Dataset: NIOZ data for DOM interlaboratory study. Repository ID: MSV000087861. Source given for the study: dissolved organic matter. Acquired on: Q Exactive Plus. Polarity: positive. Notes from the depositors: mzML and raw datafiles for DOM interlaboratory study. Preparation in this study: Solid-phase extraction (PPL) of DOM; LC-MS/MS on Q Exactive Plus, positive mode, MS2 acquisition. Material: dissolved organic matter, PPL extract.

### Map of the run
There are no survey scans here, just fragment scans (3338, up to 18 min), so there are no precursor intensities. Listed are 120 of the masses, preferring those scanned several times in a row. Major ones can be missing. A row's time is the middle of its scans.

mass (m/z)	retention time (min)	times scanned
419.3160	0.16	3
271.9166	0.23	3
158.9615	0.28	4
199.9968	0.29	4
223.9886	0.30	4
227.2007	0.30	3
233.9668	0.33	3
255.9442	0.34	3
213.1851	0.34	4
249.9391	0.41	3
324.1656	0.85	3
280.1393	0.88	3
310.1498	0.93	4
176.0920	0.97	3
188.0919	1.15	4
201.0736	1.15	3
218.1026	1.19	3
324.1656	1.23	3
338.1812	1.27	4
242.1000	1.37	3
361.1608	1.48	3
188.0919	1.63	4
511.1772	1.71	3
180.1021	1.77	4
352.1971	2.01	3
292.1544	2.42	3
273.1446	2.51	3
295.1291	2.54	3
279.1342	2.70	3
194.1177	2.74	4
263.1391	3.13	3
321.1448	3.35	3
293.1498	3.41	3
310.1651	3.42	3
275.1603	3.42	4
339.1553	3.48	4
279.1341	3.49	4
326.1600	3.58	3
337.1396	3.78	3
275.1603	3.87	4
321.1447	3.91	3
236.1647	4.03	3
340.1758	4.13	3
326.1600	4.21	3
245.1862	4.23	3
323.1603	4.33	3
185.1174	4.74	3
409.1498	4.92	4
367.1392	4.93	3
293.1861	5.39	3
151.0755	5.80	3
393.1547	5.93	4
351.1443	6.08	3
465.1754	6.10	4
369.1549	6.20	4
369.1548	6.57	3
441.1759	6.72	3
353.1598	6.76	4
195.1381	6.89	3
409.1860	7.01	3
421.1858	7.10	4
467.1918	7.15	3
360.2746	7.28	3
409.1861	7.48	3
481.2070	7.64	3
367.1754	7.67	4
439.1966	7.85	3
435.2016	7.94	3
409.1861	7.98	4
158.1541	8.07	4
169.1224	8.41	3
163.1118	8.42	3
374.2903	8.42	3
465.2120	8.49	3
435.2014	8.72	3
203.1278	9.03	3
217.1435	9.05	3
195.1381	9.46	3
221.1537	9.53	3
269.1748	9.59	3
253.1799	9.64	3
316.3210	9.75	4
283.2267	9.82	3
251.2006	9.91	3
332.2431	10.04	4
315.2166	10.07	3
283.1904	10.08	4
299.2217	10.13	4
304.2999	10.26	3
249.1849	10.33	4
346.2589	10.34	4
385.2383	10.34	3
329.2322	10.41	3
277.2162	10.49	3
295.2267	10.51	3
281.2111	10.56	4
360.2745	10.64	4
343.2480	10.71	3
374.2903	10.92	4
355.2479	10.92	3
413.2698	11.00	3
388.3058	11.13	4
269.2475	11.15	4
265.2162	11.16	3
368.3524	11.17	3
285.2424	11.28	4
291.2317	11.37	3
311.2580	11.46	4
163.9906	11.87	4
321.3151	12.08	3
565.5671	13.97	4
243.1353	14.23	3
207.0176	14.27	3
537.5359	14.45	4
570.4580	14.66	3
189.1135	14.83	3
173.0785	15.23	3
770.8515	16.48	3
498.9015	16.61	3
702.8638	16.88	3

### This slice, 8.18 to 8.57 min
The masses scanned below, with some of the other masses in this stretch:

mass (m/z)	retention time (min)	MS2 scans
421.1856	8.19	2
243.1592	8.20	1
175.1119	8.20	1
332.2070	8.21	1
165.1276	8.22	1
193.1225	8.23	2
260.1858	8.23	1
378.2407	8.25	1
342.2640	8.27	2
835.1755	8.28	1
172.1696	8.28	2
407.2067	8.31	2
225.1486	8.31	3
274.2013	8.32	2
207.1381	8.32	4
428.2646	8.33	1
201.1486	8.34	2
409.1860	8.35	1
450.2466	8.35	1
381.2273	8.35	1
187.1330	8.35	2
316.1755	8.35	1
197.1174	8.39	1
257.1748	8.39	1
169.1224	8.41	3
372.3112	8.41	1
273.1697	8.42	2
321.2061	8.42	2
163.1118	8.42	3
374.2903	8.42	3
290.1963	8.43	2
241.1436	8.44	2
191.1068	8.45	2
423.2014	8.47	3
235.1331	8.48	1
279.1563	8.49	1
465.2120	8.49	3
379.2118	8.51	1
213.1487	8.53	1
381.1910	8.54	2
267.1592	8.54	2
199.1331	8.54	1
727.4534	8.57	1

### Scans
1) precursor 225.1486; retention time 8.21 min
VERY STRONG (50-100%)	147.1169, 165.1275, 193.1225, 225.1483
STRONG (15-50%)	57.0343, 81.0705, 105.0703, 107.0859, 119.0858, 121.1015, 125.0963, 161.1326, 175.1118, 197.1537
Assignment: Composition C13H21O3+; not identified further. (p = 1.00)

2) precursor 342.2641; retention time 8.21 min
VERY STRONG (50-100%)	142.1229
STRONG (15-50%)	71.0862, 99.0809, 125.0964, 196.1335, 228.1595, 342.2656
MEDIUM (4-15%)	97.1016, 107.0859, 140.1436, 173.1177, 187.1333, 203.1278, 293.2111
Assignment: Best ion formula, uncertain: C19H36NO4+. (p = 0.89)

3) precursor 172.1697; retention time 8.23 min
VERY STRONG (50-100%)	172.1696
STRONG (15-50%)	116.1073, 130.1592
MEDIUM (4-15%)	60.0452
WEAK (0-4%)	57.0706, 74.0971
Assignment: Mass differences fit C2H2O to 130.1592, C4H8 to 116.1073. Likely N,N-Dibutylacetamide, CCCCN(CCCC)C(C)=O (C10H21NO, [M+H]+). (p = 0.71).
Structure candidates for C10H21NO [M+H]+, most likely first: N,N-Dibutylacetamide, CCCCN(CCCC)C(C)=O, p=0.71; other, p=0.29

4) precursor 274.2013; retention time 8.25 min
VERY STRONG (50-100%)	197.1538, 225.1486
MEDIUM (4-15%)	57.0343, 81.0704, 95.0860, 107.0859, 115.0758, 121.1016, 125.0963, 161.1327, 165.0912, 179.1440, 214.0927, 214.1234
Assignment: Ion C14H28NO4+, likely [M+NH4]+ of C14H24O4; structure open. (p = 0.97)

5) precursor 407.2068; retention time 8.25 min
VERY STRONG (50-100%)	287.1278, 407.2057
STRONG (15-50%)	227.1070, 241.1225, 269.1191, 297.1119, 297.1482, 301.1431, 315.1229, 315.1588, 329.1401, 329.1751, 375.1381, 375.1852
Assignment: Ion C22H31O7+, likely [M+H]+ of C22H30O7; structure open. (p = 0.90)

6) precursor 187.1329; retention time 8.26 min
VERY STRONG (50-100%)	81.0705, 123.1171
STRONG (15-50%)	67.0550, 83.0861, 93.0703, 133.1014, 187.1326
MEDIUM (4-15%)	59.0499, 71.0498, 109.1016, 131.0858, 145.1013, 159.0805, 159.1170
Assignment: Composition C10H19O3+; not identified further. May be an in-source fragment. (p = 1.00)

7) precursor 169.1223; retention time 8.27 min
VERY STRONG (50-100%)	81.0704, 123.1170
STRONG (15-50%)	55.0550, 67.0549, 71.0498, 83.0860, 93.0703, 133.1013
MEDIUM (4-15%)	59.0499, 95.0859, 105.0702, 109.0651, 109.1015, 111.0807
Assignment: Composition C10H17O2+; not identified further. (p = 1.00)

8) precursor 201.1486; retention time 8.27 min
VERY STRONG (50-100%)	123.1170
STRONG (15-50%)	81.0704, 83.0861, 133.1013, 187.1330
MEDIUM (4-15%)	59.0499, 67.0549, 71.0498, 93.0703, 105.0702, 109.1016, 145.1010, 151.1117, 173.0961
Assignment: Ion C11H21O3+, likely [M+H]+ of C11H20O3; structure open. (p = 0.96). Likely class: Fatty Acyls.
Structure candidates for C11H20O3 [M+H]+, most likely first: Methyl 9-oxodecanoate, COC(=O)CCCCCCCC(C)=O, p=0.43; methyl (2S,4S,6R)-2,4,6-trimethyl-7-oxoheptanoate, COC(=O)C(C)CC(C)CC(C)C=O, p=0.05; other, p=0.52

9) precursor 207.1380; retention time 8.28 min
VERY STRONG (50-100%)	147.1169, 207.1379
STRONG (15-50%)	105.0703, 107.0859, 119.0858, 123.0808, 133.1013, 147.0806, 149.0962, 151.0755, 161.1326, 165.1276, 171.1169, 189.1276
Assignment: Composition C13H19O2+; not identified further. (p = 1.00)

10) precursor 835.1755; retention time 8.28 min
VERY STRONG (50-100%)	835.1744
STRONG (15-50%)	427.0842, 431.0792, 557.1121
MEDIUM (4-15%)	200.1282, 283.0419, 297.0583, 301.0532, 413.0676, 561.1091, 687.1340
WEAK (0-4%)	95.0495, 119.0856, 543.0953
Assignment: Small ions: 119.0856 C9H11+, 95.0495 C6H7O+. Formula: undetermined. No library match.

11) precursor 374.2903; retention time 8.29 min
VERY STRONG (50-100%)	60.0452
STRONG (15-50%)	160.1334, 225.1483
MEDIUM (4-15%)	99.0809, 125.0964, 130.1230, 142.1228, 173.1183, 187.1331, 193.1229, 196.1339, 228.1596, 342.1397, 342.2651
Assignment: Ion C20H40NO5+, likely [M+H]+ of C20H39NO5; structure open. (p = 0.75)

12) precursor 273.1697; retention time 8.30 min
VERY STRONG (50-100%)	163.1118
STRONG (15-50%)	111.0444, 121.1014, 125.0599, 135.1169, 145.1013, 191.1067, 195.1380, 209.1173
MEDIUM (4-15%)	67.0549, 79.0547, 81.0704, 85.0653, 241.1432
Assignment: Ion C14H25O5+, likely [M+H]+ of C14H24O5; structure open. (p = 0.97)

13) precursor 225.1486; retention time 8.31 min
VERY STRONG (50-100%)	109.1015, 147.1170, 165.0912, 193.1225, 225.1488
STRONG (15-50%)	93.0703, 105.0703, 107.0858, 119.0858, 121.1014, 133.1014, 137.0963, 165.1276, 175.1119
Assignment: Composition C13H21O3+; not identified further. (p = 1.00)

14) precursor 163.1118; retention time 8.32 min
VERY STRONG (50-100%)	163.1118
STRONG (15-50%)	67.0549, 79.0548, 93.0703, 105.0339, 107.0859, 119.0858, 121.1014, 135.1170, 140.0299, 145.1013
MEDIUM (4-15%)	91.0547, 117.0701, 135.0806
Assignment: Mass differences fit H2O to 145.1013, CO to 135.1170, C2H4 to 135.0806, C2H2O to 121.1014. Composition C11H15O+; not identified further. (p = 1.00)

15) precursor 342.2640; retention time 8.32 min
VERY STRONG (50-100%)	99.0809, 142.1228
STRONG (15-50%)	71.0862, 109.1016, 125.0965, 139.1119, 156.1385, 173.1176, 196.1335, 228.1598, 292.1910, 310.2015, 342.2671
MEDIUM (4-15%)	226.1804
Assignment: Best ion formula, uncertain: C19H36NO4+. (p = 0.89)

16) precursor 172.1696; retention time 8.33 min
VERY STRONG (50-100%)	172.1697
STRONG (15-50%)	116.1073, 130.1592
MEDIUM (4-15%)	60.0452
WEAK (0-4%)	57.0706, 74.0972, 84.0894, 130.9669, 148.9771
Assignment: Mass differences fit C2H2O to 130.1592, C4H8 to 116.1073. Likely N,N-Dibutylacetamide, CCCCN(CCCC)C(C)=O (C10H21NO, [M+H]+). (p = 0.71).
Structure candidates for C10H21NO [M+H]+, most likely first: N,N-Dibutylacetamide, CCCCN(CCCC)C(C)=O, p=0.71; other, p=0.29

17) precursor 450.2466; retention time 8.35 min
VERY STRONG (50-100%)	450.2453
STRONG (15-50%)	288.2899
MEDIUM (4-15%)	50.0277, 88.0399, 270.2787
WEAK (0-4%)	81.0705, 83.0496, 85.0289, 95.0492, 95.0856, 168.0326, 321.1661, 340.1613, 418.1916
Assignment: Composition C22H37NNaO7+; not identified further. This ion alone may not settle the call.

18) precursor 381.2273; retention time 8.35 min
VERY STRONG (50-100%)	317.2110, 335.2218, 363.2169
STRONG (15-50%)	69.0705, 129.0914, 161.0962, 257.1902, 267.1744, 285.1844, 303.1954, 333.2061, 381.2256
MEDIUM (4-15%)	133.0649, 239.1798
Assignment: Mass differences fit H2O to 363.2169, CH2O2 to 335.2218, CH2O2 + H2O to 317.2110. Ion C21H33O6+, likely [M+H]+ of C21H32O6; structure open. (p = 0.83)

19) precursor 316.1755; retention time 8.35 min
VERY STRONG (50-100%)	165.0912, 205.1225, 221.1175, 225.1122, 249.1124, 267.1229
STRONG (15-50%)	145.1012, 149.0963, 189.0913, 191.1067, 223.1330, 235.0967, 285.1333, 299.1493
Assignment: Composition C15H26NO6+; not identified further. (p = 1.00)

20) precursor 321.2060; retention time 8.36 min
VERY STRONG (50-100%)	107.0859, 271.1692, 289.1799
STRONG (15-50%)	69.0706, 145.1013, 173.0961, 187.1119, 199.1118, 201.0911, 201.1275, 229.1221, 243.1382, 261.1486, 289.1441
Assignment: Mass differences fit CH4O to 289.1799. Ion C19H29O4+, likely [M+H]+ of C19H28O4; structure open. (p = 0.85)

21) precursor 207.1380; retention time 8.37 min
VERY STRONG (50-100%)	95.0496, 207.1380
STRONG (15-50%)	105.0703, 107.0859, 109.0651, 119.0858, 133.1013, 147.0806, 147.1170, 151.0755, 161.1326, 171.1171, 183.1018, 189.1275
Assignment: Composition C13H19O2+; not identified further. (p = 1.00)

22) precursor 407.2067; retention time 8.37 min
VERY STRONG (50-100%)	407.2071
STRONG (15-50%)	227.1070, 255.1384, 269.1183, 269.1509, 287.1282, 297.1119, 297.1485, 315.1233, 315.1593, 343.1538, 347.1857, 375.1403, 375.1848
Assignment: Composition C22H31O7+; not identified further. (p = 0.98)

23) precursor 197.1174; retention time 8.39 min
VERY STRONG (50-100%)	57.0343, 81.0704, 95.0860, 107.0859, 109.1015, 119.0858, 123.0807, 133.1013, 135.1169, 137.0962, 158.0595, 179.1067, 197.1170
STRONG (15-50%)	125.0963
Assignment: Composition C11H17O3+; not identified further. (p = 1.00)

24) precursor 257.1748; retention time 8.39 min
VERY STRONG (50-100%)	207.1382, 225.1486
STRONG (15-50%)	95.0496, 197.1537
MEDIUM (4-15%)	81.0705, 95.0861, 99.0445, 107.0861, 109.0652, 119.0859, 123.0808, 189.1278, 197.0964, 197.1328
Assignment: Ion C14H25O4+, likely [M+H]+ of C14H24O4; structure open. (p = 0.99)

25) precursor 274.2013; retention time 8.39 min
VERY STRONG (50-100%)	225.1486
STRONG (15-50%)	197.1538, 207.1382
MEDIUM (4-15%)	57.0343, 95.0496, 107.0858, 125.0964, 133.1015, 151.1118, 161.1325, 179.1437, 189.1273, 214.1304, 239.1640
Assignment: Ion C14H28NO4+, likely [M+NH4]+ of C14H24O4; structure open. (p = 0.96)

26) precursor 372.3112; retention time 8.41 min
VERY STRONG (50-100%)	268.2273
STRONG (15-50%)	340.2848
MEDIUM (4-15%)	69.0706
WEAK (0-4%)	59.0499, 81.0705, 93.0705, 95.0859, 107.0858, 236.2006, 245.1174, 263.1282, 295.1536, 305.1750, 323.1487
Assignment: Composition C21H42NO4+; not identified further. (p = 0.97)

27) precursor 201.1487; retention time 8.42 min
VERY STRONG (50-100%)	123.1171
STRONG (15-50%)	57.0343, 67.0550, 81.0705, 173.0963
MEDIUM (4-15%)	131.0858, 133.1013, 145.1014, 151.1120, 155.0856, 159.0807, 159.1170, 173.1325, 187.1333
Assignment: Ion C11H21O3+, likely [M+H]+ of C11H20O3; structure open. (p = 0.97)

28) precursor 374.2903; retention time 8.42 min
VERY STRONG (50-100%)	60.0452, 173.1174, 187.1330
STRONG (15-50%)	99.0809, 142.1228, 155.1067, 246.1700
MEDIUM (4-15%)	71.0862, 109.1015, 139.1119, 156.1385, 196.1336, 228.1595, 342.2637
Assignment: Ion C20H40NO5+, likely [M+H]+ of C20H39NO5; structure open. (p = 0.82)

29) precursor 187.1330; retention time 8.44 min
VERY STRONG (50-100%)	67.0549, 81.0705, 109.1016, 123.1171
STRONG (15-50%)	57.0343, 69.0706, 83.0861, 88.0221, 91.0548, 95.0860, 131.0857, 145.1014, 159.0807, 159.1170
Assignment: Mass differences fit CH2O2 + H2O to 123.1171. Ion C10H19O3+, likely [M+H]+ of C10H18O3; structure open. (p = 0.90)

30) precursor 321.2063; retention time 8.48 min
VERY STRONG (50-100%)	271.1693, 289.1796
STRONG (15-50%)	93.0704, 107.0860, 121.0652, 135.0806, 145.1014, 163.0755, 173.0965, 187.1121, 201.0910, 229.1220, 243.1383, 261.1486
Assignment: Composition C19H29O4+; not identified further. (p = 1.00)

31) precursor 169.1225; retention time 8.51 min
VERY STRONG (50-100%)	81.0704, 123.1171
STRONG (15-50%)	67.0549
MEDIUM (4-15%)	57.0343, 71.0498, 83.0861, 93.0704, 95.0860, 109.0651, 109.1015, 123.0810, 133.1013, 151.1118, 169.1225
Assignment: Comes out with scan 29, and together they fit one molecule, C10H18O3, as [M+H]+ there and [M+H-H2O]+ here. So this ion is probably C10H17O2+.

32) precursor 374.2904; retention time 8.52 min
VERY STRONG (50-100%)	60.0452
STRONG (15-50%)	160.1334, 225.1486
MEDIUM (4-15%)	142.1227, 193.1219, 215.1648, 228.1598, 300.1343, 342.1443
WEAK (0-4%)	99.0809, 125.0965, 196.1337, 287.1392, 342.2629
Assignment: Ion C20H40NO5+, likely [M+H]+ of C20H39NO5; structure open. (p = 0.75)

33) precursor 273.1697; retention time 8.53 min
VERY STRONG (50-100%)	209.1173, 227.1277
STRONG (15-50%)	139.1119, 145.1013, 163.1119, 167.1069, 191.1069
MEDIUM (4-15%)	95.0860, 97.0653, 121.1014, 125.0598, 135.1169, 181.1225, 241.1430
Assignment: Ion C14H25O5+, likely [M+H]+ of C14H24O5; structure open. (p = 1.00)

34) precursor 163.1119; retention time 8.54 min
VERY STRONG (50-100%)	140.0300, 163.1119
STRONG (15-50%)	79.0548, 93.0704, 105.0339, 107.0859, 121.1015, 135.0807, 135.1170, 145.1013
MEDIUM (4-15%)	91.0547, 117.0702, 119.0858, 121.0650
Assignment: Mass differences fit H2O to 145.1013, CO to 135.1170, C2H4 to 135.0807, C2H2O to 121.1015. Composition C11H15O+; not identified further. (p = 1.00)

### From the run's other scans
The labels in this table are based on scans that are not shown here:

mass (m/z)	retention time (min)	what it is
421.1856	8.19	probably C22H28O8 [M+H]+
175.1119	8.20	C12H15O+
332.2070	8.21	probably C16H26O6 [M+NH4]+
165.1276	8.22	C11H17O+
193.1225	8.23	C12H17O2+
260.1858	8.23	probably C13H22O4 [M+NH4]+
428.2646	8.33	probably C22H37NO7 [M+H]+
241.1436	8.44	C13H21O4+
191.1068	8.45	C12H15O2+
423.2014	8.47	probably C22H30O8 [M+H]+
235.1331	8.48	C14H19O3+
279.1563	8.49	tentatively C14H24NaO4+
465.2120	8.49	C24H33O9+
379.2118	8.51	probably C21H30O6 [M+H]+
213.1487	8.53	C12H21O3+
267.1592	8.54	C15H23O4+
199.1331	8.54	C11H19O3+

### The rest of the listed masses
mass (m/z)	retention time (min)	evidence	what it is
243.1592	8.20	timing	probably [M+H]+ of the molecule that gives 260.1858 (C13H22O4)
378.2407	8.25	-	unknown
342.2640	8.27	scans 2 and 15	tentatively C19H36NO4+
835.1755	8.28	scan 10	unknown
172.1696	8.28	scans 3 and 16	likely N,N-Dibutylacetamide, C10H21NO [M+H]+, usually a lab contaminant
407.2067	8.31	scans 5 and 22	probably C22H30O7 [M+H]+
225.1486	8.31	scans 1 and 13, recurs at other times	C13H21O3+ (perhaps background, or a peak's tail)
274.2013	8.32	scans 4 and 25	probably C14H24O4 [M+NH4]+
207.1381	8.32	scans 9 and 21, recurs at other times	C13H19O2+ (perhaps background, or a peak's tail)
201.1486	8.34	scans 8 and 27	probably C11H20O3 [M+H]+
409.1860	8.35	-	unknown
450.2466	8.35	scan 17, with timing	probably [M+Na]+ of the molecule that gives 428.2646 (C22H37NO7)
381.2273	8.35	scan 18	probably C21H32O6 [M+H]+
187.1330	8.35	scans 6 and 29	probably C10H18O3 [M+H]+
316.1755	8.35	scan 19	C15H26NO6+
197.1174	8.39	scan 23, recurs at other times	C11H17O3+ (perhaps background, or a peak's tail)
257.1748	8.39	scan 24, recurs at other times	probably C14H24O4 [M+H]+ (perhaps background, or a peak's tail)
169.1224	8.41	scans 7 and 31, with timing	probably [M+H-H2O]+ of the molecule that gives 187.1330 (C10H18O3)
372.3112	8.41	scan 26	C21H42NO4+
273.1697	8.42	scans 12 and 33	probably C14H24O5 [M+H]+
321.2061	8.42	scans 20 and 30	probably C19H28O4 [M+H]+
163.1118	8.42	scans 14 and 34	C11H15O+
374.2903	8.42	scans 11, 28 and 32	probably C20H39NO5 [M+H]+
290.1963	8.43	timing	probably [M+NH4]+ of the molecule that gives 273.1697 (C14H24O5)
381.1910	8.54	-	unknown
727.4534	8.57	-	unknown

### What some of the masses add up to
- At 8.23 min, 2 masses probably come from one molecule, C13H22O4: 260.1858 [M+NH4]+ and 243.1592 [M+H]+.
- At 8.33 min, 2 masses probably come from one molecule, C22H37NO7: 428.2646 [M+H]+ and 450.2466 [M+Na]+.
- At 8.35 min, 2 masses probably come from one molecule, C10H18O3: 187.1330 [M+H]+ and 169.1224 [M+H-H2O]+.
- At 8.42 min, 2 masses probably come from one molecule, C14H24O5: 273.1697 [M+H]+ and 290.1963 [M+NH4]+.